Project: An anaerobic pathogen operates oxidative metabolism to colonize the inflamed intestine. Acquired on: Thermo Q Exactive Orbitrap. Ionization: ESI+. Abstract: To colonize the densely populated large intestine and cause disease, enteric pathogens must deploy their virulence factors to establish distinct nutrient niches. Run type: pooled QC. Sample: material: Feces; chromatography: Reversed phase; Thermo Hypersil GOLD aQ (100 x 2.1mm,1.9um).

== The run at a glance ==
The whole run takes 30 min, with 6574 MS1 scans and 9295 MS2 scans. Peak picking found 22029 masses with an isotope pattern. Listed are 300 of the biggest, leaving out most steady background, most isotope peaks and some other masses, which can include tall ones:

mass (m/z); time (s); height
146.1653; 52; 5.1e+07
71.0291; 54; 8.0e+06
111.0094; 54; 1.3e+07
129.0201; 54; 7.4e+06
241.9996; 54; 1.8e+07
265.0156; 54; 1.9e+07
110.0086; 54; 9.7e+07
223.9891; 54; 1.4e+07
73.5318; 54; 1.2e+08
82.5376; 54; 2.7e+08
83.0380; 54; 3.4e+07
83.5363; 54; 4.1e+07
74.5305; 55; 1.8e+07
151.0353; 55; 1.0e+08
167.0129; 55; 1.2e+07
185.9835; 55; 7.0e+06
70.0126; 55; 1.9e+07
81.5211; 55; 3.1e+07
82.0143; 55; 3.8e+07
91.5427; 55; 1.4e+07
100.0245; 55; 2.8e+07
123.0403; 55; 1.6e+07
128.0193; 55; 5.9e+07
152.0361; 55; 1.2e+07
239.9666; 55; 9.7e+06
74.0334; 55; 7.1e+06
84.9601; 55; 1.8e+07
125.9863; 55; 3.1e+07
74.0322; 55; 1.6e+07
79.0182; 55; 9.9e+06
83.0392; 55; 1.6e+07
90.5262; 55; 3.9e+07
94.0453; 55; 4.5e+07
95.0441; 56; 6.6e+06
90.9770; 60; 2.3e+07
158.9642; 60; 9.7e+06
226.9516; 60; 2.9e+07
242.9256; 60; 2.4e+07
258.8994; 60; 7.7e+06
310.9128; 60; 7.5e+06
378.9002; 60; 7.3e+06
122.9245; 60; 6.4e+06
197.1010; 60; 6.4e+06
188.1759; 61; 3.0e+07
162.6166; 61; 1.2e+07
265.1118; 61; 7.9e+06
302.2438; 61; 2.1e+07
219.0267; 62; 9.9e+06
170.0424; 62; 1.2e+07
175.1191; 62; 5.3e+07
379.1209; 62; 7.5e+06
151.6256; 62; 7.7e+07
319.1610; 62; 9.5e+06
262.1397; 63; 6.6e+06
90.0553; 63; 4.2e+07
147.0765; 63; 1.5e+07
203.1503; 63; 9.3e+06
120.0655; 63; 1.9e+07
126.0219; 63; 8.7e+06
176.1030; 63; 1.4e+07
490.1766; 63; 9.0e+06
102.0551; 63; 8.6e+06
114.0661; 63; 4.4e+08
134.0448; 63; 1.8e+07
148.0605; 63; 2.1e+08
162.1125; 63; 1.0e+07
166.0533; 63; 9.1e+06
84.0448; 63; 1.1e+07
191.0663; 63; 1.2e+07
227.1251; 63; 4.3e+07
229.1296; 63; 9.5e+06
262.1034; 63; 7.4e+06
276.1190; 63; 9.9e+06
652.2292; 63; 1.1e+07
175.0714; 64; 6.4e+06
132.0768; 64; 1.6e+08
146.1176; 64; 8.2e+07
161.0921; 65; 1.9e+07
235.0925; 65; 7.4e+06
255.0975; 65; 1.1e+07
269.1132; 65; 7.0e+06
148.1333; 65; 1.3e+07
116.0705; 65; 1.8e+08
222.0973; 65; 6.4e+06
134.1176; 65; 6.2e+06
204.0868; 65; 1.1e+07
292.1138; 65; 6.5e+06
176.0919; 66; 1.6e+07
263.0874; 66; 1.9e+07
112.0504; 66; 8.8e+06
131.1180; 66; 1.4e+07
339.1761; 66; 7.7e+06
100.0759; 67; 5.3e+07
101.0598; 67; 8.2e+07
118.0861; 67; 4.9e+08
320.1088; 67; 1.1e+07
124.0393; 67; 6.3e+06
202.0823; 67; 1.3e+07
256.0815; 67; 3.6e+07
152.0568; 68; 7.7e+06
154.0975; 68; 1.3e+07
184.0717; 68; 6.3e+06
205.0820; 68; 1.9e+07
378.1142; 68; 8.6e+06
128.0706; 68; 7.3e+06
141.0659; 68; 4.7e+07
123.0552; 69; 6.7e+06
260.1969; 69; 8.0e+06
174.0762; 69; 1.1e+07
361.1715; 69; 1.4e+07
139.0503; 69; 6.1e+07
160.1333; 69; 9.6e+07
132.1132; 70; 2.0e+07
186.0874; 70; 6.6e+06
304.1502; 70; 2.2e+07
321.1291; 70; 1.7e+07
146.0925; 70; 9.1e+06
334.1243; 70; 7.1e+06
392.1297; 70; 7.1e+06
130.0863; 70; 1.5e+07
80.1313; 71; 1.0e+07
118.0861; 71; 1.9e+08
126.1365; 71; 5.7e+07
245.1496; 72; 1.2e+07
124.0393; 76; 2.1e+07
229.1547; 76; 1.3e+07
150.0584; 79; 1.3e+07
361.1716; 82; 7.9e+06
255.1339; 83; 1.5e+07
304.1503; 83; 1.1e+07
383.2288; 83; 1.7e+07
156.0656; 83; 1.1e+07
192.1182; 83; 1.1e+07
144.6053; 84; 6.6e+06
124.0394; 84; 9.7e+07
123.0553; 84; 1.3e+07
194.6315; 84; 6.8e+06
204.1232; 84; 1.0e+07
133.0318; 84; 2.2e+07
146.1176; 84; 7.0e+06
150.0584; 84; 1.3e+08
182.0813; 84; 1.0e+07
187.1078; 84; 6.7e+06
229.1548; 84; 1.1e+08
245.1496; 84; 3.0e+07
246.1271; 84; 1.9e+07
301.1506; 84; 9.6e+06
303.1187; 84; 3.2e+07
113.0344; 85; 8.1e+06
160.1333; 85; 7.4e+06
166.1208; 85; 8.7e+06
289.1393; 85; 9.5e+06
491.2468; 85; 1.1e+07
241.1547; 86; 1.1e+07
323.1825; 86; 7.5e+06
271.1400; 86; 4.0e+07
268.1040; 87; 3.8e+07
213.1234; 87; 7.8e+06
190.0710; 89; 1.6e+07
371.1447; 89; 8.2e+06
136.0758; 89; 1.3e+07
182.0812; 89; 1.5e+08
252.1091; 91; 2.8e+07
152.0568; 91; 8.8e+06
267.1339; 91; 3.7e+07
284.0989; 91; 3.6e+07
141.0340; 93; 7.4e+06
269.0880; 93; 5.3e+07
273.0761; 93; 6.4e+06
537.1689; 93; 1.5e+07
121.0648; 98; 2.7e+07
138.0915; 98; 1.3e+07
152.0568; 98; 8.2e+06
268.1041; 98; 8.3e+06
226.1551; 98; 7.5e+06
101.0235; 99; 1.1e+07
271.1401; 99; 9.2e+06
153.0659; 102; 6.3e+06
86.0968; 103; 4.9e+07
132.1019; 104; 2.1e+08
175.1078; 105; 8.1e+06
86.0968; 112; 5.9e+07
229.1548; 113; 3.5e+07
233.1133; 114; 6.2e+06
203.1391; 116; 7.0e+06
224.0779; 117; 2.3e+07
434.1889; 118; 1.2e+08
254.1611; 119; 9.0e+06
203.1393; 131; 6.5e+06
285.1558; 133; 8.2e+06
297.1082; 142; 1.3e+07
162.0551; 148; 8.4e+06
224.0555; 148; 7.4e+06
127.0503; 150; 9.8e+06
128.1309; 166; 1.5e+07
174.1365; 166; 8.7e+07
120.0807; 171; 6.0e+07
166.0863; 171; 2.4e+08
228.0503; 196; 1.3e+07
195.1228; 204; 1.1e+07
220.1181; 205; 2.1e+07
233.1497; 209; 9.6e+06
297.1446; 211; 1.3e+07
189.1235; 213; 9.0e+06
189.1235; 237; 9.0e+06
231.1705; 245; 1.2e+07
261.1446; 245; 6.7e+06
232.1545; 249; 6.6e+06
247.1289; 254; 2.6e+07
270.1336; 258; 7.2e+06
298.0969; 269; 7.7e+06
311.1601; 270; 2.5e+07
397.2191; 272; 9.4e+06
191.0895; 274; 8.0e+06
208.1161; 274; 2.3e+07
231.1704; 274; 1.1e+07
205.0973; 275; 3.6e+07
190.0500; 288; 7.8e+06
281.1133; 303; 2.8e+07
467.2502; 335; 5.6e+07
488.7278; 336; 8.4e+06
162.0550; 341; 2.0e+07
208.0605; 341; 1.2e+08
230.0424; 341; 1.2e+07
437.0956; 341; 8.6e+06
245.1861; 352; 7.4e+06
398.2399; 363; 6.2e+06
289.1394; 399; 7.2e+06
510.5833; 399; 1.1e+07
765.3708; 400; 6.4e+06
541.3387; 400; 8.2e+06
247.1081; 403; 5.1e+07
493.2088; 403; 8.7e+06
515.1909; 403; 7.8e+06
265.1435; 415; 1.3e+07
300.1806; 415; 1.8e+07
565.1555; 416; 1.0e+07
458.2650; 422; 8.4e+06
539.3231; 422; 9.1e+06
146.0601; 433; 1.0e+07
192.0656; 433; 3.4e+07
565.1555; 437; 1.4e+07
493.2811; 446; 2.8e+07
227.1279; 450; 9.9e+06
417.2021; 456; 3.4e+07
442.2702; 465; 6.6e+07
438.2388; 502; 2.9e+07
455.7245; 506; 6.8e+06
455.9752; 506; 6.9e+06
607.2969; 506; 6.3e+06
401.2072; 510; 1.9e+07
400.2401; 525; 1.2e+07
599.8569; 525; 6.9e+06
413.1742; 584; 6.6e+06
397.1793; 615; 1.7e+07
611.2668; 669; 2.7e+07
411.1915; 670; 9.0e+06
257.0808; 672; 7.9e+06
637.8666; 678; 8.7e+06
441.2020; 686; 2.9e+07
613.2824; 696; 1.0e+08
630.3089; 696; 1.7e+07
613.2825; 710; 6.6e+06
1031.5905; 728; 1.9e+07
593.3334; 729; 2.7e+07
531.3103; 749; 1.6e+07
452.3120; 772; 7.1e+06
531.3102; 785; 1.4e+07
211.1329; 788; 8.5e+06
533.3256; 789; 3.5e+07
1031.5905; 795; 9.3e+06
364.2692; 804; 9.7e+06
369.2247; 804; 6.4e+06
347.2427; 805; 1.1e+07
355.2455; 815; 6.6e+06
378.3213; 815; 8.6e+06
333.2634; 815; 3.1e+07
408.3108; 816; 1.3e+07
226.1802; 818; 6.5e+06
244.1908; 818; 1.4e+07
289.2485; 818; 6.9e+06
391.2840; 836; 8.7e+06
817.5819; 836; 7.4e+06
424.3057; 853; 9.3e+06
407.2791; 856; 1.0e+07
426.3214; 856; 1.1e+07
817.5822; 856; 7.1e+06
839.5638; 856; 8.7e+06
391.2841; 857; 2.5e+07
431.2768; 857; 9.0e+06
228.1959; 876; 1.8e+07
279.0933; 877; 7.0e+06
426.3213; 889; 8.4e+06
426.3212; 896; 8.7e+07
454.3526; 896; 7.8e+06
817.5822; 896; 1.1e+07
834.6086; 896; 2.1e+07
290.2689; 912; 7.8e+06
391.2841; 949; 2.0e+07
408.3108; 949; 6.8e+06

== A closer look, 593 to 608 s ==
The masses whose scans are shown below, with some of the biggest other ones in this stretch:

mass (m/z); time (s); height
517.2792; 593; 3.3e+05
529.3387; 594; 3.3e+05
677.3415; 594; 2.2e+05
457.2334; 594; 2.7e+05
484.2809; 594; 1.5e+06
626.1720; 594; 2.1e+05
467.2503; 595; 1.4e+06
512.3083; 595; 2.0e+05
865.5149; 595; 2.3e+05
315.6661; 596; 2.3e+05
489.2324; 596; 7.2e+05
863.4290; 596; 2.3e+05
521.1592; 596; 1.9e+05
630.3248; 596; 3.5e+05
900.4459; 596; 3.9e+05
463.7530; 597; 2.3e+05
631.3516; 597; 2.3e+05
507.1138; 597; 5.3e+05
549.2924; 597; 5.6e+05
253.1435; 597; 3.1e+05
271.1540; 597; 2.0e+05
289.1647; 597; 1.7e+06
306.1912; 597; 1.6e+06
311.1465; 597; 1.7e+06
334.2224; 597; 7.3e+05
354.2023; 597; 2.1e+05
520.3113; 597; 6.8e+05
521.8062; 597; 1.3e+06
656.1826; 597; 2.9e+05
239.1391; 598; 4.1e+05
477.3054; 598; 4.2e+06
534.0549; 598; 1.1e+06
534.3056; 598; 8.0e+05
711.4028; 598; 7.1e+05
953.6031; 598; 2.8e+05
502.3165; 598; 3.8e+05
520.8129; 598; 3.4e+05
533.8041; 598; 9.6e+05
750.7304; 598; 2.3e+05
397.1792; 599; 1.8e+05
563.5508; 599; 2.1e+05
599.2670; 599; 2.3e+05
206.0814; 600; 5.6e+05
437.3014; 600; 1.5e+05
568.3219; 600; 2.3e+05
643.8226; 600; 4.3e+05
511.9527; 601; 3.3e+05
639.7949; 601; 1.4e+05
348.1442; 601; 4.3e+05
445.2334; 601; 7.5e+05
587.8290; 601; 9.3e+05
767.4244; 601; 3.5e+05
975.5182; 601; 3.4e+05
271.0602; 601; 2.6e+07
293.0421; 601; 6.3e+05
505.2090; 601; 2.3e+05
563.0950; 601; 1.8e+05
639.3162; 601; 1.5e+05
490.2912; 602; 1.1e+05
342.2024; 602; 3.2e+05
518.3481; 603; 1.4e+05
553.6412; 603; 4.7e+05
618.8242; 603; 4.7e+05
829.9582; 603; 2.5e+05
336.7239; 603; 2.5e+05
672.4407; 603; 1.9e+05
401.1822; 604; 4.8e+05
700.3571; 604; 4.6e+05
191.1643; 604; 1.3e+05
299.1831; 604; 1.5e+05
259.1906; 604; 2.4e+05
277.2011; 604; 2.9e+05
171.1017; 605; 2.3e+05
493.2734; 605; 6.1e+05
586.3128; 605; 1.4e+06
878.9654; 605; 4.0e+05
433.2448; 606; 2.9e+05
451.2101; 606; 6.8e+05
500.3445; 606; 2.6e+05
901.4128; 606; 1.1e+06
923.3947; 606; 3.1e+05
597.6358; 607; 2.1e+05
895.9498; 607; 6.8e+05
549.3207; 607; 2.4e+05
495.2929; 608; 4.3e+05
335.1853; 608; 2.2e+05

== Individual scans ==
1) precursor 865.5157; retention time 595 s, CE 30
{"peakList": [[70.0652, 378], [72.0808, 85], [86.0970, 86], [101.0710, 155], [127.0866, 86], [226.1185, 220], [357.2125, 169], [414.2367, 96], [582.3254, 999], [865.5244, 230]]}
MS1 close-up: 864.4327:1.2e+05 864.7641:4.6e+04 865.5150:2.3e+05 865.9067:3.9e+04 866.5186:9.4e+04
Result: Fragments with one fitting formula: 127.0866 C6H11N2O+, 101.0710 C4H9N2O+, 86.0970 C5H12N+, 72.0808 C4H10N+, 70.0652 C4H8N+. Commonly read as 70.0652 (proline immonium), though other structures fit. No formula scored well. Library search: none.

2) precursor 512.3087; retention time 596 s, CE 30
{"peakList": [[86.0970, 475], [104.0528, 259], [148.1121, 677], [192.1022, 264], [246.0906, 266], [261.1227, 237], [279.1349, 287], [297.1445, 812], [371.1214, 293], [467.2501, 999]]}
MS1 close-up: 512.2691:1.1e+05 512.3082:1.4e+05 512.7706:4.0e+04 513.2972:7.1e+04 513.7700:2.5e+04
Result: Mass differences fit C2H7N to 467.2501. Fragments with one fitting formula: 148.1121 C10H14N+, 86.0970 C5H12N+. Commonly read as 86.0970 (leucine or isoleucine immonium), though other structures fit. No formula scored well. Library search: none. The spectrum may be mixed.

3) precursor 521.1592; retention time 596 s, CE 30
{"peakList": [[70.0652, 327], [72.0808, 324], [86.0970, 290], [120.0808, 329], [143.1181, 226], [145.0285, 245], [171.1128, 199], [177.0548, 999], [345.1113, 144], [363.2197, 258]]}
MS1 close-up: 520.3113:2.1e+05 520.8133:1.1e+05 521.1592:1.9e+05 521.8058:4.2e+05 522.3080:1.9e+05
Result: Ion C24H29N2O9S+, likely [M+H]+ of C24H28N2O9S; structure open. A better scan would help confirm this. Estimated probability 0.92. The spectrum may be mixed.
Structure candidates for C24H28N2O9S [M+H]+, most likely first:
COc1cc(C=CC(=O)NCCCCNC(=O)C=Cc2ccc(OS(=O)(=O)O)c(OC)c2)ccc1O (in silico) 13%
other 87%
Peak assignments:
70.0652: C4H8N+
72.0808: C4H10N+
86.0970: C5H12N+
120.0808: C8H10N+
143.1181: C7H15N2O+
145.0285: C9H5O2+
171.1128: C8H15N2O2+
177.0548: C10H9O3+
345.1113: C14H21N2O6S+

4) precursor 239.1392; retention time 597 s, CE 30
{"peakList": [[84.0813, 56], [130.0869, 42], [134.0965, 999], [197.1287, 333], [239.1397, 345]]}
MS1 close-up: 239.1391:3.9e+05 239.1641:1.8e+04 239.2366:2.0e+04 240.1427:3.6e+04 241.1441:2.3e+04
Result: Ion C12H19N2O3+, likely [M+H]+ of C12H18N2O3; structure open. Estimated probability 0.99. Likely class: Carboxylic acids and derivatives.
Structure candidates for C12H18N2O3 [M+H]+, most likely first:
CC(=O)NC(CCCCn1cccc1)C(=O)O (in silico) 13%
CC(=O)c1cccn1CCCCC(N)C(=O)O (in silico) 6%
other 81%
Peak assignments:
84.0813: C5H10N+
130.0869: C6H12NO2+
134.0965: C9H12N+
197.1287: C10H17N2O2+ (C2H2O lost)
239.1397: C12H19N2O3+ precursor

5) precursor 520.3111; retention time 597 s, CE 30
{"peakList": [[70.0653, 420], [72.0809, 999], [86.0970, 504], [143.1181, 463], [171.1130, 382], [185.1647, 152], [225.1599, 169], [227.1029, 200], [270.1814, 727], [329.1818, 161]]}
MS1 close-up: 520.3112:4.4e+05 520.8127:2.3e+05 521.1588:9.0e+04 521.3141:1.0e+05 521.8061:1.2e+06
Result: Fragments with one fitting formula: 171.1130 C8H15N2O2+, 143.1181 C7H15N2O+, 86.0970 C5H12N+, 72.0809 C4H10N+, 70.0653 C4H8N+. Commonly read as 86.0970 (leucine or isoleucine immonium), 70.0653 (proline immonium), though other structures fit. No formula scored well. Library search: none.

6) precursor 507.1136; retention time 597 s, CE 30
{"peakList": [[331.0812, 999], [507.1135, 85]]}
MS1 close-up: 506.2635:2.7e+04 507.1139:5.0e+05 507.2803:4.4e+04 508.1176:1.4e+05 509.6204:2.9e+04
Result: Ion C23H23O13+, likely [M+H]+ of C23H22O13; structure open. Estimated probability 0.83. Likely class: Flavonoids.
Structure candidates for C23H22O13 [M+H]+, most likely first:
7-GlcA tricin, COc1cc(-c2cc(=O)c3c(O)cc(OC4OC(C(=O)O)C(O)C(O)C4O)cc3o2)cc(OC)c1O 19%
COc1cc(-c2cc(=O)c3c(O)cc(OC4OC(C(=O)O)C(O)C(O)C4O)cc3o2)cc(O)c1OC 4%
other 77%
Peak assignments:
331.0812: C17H15O7+
507.1135: C23H23O13+ precursor

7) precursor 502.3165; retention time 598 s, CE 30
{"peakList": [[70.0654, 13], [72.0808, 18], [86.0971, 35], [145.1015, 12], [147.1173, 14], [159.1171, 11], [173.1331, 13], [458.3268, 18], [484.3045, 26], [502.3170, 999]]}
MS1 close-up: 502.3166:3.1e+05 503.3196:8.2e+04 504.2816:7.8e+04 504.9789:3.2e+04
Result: Best ion formula, uncertain: C29H44NO6+. A better scan would help confirm this. Estimated probability 0.81.
Peak assignments:
70.0654: C4H8N+
72.0808: C4H10N+
86.0971: C5H12N+
145.1015: C11H13+
147.1173: C11H15+
159.1171: C12H15+
173.1331: C13H17+
458.3268: C28H44NO4+ (CO2 lost)
502.3170: C29H44NO6+ precursor

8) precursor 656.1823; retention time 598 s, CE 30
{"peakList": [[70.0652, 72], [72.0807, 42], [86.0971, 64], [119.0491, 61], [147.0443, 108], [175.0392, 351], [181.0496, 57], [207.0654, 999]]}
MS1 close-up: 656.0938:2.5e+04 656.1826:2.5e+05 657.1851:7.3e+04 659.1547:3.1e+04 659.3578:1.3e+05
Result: Ion C28H34NO17+, likely [M+NH4]+ of C28H30O17; structure open. Estimated probability 0.75. Likely class: Organooxygen compounds.
Peak assignments:
119.0491: C8H7O+
147.0443: C9H7O2+
175.0392: C10H7O3+
181.0496: C9H9O4+
207.0654: C11H11O4+

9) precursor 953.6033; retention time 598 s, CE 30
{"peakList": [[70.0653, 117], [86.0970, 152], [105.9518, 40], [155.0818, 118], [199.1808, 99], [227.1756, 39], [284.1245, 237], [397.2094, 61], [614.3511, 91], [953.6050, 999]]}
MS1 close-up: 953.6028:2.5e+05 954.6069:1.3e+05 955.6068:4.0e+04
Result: Ion C45H81N10O12+, likely [M+H]+ of C45H80N10O12; structure open. Estimated probability 0.87.
Peak assignments:
70.0653: C4H8N+
86.0970: C5H12N+
155.0818: C7H11N2O2+
199.1808: C11H23N2O+
227.1756: C12H23N2O2+
284.1245: C12H18N3O5+
614.3511: C27H48N7O9+
953.6050: C45H81N10O12+ precursor

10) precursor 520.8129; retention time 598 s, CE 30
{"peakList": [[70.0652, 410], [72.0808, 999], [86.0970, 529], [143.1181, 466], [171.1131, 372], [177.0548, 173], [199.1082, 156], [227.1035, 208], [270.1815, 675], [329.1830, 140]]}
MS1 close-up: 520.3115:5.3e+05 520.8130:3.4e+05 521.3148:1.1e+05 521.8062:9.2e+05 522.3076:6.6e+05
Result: Fragments with one fitting formula: 171.1131 C8H15N2O2+, 143.1181 C7H15N2O+, 86.0970 C5H12N+, 72.0808 C4H10N+, 70.0652 C4H8N+. Commonly read as 86.0970 (leucine or isoleucine immonium), 70.0652 (proline immonium), though other structures fit. No formula scored well. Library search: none. The spectrum may be mixed.

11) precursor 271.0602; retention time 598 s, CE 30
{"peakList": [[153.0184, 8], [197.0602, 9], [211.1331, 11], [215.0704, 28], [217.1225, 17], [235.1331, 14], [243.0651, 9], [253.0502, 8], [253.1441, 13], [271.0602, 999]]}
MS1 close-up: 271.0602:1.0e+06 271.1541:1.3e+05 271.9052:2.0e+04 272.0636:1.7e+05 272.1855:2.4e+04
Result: The ion is C15H11O5+.

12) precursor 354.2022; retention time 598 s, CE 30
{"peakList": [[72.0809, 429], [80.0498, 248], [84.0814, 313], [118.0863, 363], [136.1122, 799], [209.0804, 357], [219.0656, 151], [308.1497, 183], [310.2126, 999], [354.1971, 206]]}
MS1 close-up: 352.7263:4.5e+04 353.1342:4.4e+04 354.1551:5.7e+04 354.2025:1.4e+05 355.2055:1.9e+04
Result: Best ion formula, uncertain: C17H28N3O5+. Estimated probability 0.51.
Peak assignments:
72.0809: C4H10N+
80.0498: C5H6N+
84.0814: C5H10N+
118.0863: C5H12NO2+
136.1122: C9H14N+
209.0804: C11H13O4+
308.1497: C16H22NO5+ (CH6N2 lost)
310.2126: C16H28N3O3+ (CO2 lost)

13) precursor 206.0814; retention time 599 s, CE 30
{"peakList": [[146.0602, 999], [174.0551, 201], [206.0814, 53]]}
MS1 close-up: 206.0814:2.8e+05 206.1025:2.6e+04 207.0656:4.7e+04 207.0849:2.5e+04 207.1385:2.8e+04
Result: Best ion formula, uncertain: C11H12NO3+. Estimated probability 0.89.
Structure candidates for C11H11NO3 [M+H]+, most likely first:
Methyl oxindole-3-acetate, COC(=O)CC1C(=O)Nc2ccccc21 13%
other 87%
Peak assignments:
146.0602: C9H8NO+ (C2H4O2 lost)
174.0551: C10H8NO2+ (CH4O lost)
206.0814: C11H12NO3+ precursor

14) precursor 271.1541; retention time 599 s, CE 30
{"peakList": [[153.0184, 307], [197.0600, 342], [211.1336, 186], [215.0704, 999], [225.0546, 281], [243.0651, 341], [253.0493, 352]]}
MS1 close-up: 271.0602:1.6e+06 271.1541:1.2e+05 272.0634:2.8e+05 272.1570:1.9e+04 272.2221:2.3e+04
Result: The ion is C14H23O5+. A better scan would help confirm this. The spectrum may be mixed.

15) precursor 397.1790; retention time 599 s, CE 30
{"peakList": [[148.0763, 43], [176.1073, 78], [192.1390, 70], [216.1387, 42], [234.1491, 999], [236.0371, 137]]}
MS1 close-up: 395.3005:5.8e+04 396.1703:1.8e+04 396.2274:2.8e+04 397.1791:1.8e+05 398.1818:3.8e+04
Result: Best ion formula, uncertain: C19H29N2O5S+. Estimated probability 0.81. Likely class: Carboxylic acids and derivatives.
Peak assignments:
148.0763: C9H10NO+
176.1073: C11H14NO+
192.1390: C12H18NO+
216.1387: C14H18NO+
234.1491: C14H20NO2+
236.0371: C11H10NO3S+

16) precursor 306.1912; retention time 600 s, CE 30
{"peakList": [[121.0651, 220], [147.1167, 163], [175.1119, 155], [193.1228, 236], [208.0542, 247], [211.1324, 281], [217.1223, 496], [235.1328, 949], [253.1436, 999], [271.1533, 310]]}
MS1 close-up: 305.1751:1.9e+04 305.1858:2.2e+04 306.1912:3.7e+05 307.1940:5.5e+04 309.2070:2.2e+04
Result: Ion C14H28NO6+, likely [M+NH4]+ of C14H24O6; structure open. Estimated probability 0.98.
Structure candidates for C14H24O6 [M+NH4]+, most likely first:
3,10-dihydroxy-4,9-dimethyldodec-6-enedioic acid, CC(CC=CCC(C)C(O)CC(=O)O)C(O)CC(=O)O 35%
other 65%
Peak assignments:
121.0651: C8H9O+
147.1167: C11H15+
175.1119: C12H15O+
193.1228: C12H17O2+
211.1324: C12H19O3+
217.1223: C14H17O2+
235.1328: C14H19O3+
253.1436: C14H21O4+ (2 H2O + NH3 lost)

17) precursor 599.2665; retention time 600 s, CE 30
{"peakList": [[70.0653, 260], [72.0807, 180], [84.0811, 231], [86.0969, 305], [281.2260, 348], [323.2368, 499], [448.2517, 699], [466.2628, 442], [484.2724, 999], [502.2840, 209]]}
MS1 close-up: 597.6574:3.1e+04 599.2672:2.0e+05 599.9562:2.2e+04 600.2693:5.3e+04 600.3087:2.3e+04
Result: Tentative formulas, best first: C27H44N4O7PS+, score 0.52. Assuming C27H44N4O7PS+: fragment formulas: 448.2517 C25H38NO4S+, 281.2260 C21H29+, 86.0969 C5H12N+, 84.0811 C5H10N+, 72.0807 C4H10N+, 70.0653 C4H8N+. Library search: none.

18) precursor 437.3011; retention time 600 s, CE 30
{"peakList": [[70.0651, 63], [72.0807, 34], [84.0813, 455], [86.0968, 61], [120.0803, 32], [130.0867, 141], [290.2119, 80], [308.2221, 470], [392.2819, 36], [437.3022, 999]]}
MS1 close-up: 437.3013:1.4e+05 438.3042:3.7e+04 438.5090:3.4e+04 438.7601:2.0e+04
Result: Tentative formulas, best first: C24H41N2O5+, score 0.87. Assuming C24H41N2O5+: fragment formulas: 308.2221 C18H30NO3+, 290.2119 C18H28NO2+, 130.0867 C6H12NO2+, 120.0803 C8H10N+, 86.0968 C5H12N+, 84.0813 C5H10N+, 72.0807 C4H10N+, 70.0651 C4H8N+. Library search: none.

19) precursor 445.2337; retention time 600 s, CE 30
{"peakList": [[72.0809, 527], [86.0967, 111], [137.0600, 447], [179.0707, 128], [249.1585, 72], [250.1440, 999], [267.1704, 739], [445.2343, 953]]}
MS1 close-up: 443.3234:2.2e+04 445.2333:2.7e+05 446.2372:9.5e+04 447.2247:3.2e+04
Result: [M+H]+ of C24H32N2O6; best candidate, uncertain: JBIR-94, COc1cc(CCC(=O)NCCCCNC(=O)CCc2ccc(O)c(OC)c2)ccc1O. Estimated probability 0.69. Likely class: Phenols.
Structure candidates for C24H32N2O6 [M+H]+, most likely first:
JBIR-94, COc1cc(CCC(=O)NCCCCNC(=O)CCc2ccc(O)c(OC)c2)ccc1O 69%
other 31%
Peak assignments:
72.0809: C4H10N+
86.0967: C5H12N+
137.0600: C8H9O2+
179.0707: C10H11O3+
250.1440: C14H20NO3+
267.1704: C14H23N2O3+
445.2343: C24H33N2O6+ precursor

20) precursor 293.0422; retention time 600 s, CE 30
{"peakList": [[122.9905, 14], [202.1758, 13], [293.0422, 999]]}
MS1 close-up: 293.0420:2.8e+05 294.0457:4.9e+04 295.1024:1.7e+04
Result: Elutes with scan 11, and the two masses fit one molecule, C15H10O5, as [M+H]+ there and [M+Na]+ here. So this ion is probably C15H10NaO5+.

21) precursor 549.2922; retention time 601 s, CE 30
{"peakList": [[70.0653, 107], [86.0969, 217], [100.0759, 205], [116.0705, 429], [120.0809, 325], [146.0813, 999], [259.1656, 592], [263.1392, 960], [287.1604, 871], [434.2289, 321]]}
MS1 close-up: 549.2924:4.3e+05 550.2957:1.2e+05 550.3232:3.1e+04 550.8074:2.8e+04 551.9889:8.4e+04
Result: Ion C27H41N4O8+, likely [M+H]+ of C27H40N4O8; structure open. Estimated probability 0.97. Likely class: Carboxylic acids and derivatives.
Peak assignments:
70.0653: C4H8N+
86.0969: C5H12N+
100.0759: C5H10NO+
116.0705: C5H10NO2+
120.0809: C8H10N+
146.0813: C6H12NO3+
259.1656: C12H23N2O4+
263.1392: C14H19N2O3+
287.1604: C13H23N2O5+
434.2289: C22H32N3O6+

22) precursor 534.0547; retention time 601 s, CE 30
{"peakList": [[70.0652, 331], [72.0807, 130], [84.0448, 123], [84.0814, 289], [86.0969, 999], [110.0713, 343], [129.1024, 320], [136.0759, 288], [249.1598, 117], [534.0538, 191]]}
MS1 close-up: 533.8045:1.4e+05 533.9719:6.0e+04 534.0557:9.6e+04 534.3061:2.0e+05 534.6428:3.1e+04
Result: Fragments with one fitting formula: 136.0759 C8H10NO+, 129.1024 C6H13N2O+, 110.0713 C5H8N3+, 86.0969 C5H12N+, 84.0448 C4H6NO+, 72.0807 C4H10N+, 70.0652 C4H8N+. Commonly read as 136.0759 (tyrosine immonium), 110.0713 (histidine immonium), 86.0969 (leucine or isoleucine immonium), though other structures fit. No formula scored well. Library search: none. The spectrum may be mixed.

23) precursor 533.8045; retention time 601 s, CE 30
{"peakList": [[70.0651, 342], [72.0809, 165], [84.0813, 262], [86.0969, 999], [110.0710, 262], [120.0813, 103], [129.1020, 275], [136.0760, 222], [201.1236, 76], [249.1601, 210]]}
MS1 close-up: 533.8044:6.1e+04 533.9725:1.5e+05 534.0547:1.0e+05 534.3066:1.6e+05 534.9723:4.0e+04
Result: Fragments with one fitting formula: 136.0760 C8H10NO+, 129.1020 C6H13N2O+, 120.0813 C8H10N+, 110.0710 C5H8N3+, 86.0969 C5H12N+, 84.0813 C5H10N+, 72.0809 C4H10N+, 70.0651 C4H8N+. Commonly read as 136.0760 (tyrosine immonium), 110.0710 (histidine immonium), 86.0969 (leucine or isoleucine immonium), though other structures fit. No formula scored well. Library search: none. The spectrum may be mixed.

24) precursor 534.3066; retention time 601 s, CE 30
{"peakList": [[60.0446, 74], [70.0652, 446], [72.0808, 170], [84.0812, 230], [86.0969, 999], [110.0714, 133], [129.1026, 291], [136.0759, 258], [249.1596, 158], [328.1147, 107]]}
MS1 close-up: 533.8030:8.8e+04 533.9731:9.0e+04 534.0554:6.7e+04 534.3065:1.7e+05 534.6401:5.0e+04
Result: Fragments with one fitting formula: 136.0759 C8H10NO+, 129.1026 C6H13N2O+, 110.0714 C5H8N3+, 86.0969 C5H12N+, 84.0812 C5H10N+, 72.0808 C4H10N+, 70.0652 C4H8N+, 60.0446 C2H6NO+. Commonly read as 136.0759 (tyrosine immonium), 86.0969 (leucine or isoleucine immonium), 84.0812 (lysine or pipecolate immonium), though other structures fit. No formula scored well. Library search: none. The spectrum may be mixed.

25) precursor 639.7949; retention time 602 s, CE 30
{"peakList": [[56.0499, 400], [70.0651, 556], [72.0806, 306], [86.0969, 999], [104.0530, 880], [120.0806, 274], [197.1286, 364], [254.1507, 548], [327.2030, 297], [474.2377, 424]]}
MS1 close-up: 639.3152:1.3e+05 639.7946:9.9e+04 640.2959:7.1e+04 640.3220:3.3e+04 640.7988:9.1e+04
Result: Fragments with one fitting formula: 120.0806 C8H10N+, 86.0969 C5H12N+, 72.0806 C4H10N+, 70.0651 C4H8N+, 56.0499 C3H6N+. Commonly read as 120.0806 (phenylalanine immonium), 86.0969 (leucine or isoleucine immonium), 70.0651 (proline immonium), though other structures fit. No formula scored well. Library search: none. The spectrum may be mixed.

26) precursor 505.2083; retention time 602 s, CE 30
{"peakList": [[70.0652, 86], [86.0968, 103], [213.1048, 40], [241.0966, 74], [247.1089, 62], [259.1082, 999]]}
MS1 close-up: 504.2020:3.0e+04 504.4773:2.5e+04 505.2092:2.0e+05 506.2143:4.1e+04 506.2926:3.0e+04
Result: Best ion formula, uncertain: C27H34KN2O5+. Another ion of the same compound would help confirm this. Estimated probability 0.71.
Peak assignments:
70.0652: C4H8N+
86.0968: C5H12N+
213.1048: C13H18K+
241.0966: C14H13N2O2+
259.1082: C14H15N2O3+

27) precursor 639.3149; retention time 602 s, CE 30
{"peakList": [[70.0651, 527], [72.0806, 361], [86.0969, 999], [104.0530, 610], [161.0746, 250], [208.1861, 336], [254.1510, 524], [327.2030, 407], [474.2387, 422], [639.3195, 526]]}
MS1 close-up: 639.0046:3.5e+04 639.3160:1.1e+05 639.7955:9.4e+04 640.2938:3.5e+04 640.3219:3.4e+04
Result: Ion C29H47N6O8S+, likely [M+H]+ of C29H46N6O8S; structure open. Estimated probability 0.76. The spectrum may be mixed.
Peak assignments:
70.0651: C4H8N+
72.0806: C4H10N+
86.0969: C5H12N+
104.0530: C4H10NS+
161.0746: C6H13N2OS+
254.1510: C12H20N3O3+
327.2030: C15H27N4O4+
639.3195: C29H47N6O8S+ precursor

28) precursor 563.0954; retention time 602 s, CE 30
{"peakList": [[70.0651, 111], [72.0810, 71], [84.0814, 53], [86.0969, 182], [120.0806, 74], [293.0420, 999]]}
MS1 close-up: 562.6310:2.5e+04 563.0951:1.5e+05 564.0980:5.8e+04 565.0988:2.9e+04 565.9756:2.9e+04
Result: Comes out with scan 11, and the two masses fit one molecule, C15H10O5, as [M+H]+ there and [2M+Na]+ here. Going by this scan only: Fragments with one fitting formula: 120.0806 C8H10N+, 86.0969 C5H12N+, 72.0810 C4H10N+, 70.0651 C4H8N+. Commonly read as 86.0969 (leucine or isoleucine immonium), though other structures fit. No formula scored well. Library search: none.

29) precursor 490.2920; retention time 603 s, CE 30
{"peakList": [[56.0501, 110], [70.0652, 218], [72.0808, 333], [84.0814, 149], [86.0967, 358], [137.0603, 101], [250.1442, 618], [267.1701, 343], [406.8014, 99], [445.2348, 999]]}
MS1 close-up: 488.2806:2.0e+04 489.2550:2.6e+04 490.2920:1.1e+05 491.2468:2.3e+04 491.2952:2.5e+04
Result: Mass differences fit C2H7N to 445.2348. Fragments with one fitting formula: 137.0603 C8H9O2+, 86.0967 C5H12N+, 72.0808 C4H10N+, 70.0652 C4H8N+. Commonly read as 86.0967 (leucine or isoleucine immonium), 70.0652 (proline immonium), though other structures fit. Tentative formulas, best first: C26H40N3O6+, score 0.16. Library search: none.

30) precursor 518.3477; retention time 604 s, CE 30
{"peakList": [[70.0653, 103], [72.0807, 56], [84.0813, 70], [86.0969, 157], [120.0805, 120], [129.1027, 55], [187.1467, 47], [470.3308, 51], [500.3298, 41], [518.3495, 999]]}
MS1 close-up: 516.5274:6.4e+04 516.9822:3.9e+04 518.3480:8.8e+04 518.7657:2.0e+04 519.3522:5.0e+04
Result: Fragments with one fitting formula: 129.1027 C6H13N2O+, 120.0805 C8H10N+, 86.0969 C5H12N+, 84.0813 C5H10N+, 72.0807 C4H10N+, 70.0653 C4H8N+. Commonly read as 120.0805 (phenylalanine immonium), 86.0969 (leucine or isoleucine immonium), 84.0813 (lysine or pipecolate immonium), though other structures fit. No formula scored well. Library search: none.

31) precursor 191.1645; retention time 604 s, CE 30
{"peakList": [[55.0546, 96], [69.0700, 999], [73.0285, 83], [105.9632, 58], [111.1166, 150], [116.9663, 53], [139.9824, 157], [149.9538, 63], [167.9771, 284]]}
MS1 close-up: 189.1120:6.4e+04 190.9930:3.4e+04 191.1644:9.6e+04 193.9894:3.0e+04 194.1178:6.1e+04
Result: Ion C10H23O3+, likely [M+H]+ of C10H22O3; structure open. Estimated probability 0.81.
Structure candidates for C10H22O3 [M+H]+, most likely first:
8-(2-hydroxyethoxy)octan-1-ol, OCCCCCCCCOCCO 18%
other 82%
Peak assignments:
55.0546: C4H7+
69.0700: C5H9+
73.0285: C3H5O2+
111.1166: C8H15+

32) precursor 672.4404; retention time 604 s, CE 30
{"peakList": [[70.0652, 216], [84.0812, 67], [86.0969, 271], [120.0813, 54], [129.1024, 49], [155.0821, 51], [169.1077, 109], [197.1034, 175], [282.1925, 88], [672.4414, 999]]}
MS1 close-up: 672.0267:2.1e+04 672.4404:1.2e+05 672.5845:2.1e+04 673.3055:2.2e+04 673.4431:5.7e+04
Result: Ion C30H58N9O8+, likely [M+H]+ of C30H57N9O8; structure open. A better scan would help confirm this. Estimated probability 0.79.
Peak assignments:
70.0652: C4H8N+
84.0812: C5H10N+
86.0969: C5H12N+
120.0813: C8H10N+
129.1024: C6H13N2O+
155.0821: C7H11N2O2+
169.1077: C7H13N4O+
197.1034: C8H13N4O2+
282.1925: C13H24N5O2+
672.4414: C30H58N9O8+ precursor

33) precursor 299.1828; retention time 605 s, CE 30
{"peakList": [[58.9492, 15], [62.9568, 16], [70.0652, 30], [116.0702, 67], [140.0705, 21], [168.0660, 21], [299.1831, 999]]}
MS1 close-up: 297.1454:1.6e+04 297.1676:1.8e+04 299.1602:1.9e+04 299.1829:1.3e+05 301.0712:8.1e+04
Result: Fragments with one fitting formula: 70.0652 C4H8N+. Commonly read as 70.0652 (proline immonium), though other structures fit. No formula scored well. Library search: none.

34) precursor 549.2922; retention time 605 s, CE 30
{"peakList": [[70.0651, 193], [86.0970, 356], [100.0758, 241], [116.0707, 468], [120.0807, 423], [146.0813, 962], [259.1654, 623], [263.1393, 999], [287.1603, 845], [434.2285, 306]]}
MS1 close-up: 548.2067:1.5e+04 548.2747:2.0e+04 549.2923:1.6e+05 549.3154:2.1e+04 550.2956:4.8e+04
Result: Ion C27H41N4O8+, likely [M+H]+ of C27H40N4O8; structure open. Estimated probability 0.96. Likely class: Carboxylic acids and derivatives.
Peak assignments:
70.0651: C4H8N+
86.0970: C5H12N+
100.0758: C5H10NO+
116.0707: C5H10NO2+
120.0807: C8H10N+
146.0813: C6H12NO3+
259.1654: C12H23N2O4+
263.1393: C14H19N2O3+
287.1603: C13H23N2O5+
434.2285: C22H32N3O6+

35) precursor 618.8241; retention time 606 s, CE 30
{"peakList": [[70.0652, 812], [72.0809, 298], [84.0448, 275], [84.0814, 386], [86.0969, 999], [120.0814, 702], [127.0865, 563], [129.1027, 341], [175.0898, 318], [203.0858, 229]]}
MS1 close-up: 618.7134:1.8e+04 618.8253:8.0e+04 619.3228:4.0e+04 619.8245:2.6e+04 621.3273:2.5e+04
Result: Fragments with one fitting formula: 129.1027 C6H13N2O+, 127.0865 C6H11N2O+, 86.0969 C5H12N+, 84.0814 C5H10N+, 84.0448 C4H6NO+, 72.0809 C4H10N+, 70.0652 C4H8N+. Commonly read as 86.0969 (leucine or isoleucine immonium), 84.0814 (lysine or pipecolate immonium), 84.0448 (glutamate or glutamine fragment), though other structures fit. No formula scored well. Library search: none.

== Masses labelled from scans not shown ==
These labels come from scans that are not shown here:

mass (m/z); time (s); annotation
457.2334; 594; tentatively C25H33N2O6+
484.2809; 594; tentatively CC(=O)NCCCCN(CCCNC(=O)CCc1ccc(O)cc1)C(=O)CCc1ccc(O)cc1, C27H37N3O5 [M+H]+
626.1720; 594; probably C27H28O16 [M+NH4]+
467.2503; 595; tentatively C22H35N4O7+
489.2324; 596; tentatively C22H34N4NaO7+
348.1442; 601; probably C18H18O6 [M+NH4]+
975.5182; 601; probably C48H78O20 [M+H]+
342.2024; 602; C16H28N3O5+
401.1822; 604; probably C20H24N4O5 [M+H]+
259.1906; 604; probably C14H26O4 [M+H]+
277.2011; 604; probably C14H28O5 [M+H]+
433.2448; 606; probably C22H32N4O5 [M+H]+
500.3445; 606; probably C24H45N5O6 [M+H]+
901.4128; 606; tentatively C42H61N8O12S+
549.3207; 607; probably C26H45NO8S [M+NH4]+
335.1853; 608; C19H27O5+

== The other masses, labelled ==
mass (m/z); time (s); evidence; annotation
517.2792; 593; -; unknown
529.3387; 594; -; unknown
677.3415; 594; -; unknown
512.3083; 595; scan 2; unknown
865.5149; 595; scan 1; unknown
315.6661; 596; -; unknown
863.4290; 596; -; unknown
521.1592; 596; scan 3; probably C24H28N2O9S [M+H]+ (the spectrum may be mixed)
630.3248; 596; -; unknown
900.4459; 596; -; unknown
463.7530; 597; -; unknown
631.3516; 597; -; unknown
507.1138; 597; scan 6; probably C23H22O13 [M+H]+
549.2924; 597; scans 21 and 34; probably C27H40N4O8 [M+H]+
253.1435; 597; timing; probably [M+H-2H2O]+ of the molecule that gives 306.1912 (C14H24O6)
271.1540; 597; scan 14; probably C14H23O5+ (the spectrum may be mixed)
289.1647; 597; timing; probably [M+H]+ of the molecule that gives 306.1912 (C14H24O6)
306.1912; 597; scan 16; probably C14H24O6 [M+NH4]+
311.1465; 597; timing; probably [M+Na]+ of the molecule that gives 306.1912 (C14H24O6)
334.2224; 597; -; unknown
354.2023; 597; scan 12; tentatively C17H28N3O5+
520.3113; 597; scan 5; unknown
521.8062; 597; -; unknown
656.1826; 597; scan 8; probably C28H30O17 [M+NH4]+
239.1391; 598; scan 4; probably C12H18N2O3 [M+H]+
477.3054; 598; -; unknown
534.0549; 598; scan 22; unknown
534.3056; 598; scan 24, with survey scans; probably an isotope peak of 533.8041
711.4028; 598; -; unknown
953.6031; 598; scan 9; probably C45H80N10O12 [M+H]+
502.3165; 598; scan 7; tentatively C29H44NO6+
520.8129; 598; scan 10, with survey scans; probably an isotope peak of 520.3113
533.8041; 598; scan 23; unknown
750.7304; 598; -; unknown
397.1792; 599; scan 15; tentatively C19H29N2O5S+
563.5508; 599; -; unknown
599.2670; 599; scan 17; unknown
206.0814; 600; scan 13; tentatively C11H12NO3+
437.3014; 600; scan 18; unknown
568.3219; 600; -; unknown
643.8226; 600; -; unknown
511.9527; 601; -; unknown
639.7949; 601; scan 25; unknown
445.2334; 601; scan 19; tentatively JBIR-94, C24H32N2O6 [M+H]+
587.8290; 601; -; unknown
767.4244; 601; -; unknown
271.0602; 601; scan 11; probably C15H11O5+, which with 293.0421 and 563.0950 fits [M+H]+ of C15H10O5
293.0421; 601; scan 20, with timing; probably [M+Na]+ of the molecule that gives 271.0602 (C15H10O5)
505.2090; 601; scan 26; tentatively C27H34KN2O5+
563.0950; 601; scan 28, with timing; probably [2M+Na]+ of the molecule that gives 271.0602 (C15H10O5)
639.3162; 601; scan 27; probably C29H46N6O8S [M+H]+ (the spectrum may be mixed)
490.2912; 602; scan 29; unknown
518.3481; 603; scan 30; unknown
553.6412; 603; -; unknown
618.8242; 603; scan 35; unknown
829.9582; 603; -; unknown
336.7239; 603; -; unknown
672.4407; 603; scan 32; probably C30H57N9O8 [M+H]+
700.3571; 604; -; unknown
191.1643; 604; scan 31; probably C10H22O3 [M+H]+
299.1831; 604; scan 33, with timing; probably [M+Na]+ of the molecule that gives 277.2011 (C14H28O5)
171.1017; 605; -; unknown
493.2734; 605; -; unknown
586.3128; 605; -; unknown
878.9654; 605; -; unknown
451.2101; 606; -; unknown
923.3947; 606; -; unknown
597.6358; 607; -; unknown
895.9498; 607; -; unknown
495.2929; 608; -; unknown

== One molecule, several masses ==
- At 597 s, 4 masses probably come from one molecule, C14H24O6: 306.1912 [M+NH4]+, 289.1647 [M+H]+, 311.1465 [M+Na]+ and 253.1435 [M+H-2H2O]+.
- At 601 s, 3 masses probably come from one molecule, C15H10O5: 271.0602 [M+H]+, 293.0421 [M+Na]+ and 563.0950 [2M+Na]+.
- At 604 s, 2 masses probably come from one molecule, C14H28O5: 277.2011 [M+H]+ and 299.1831 [M+Na]+.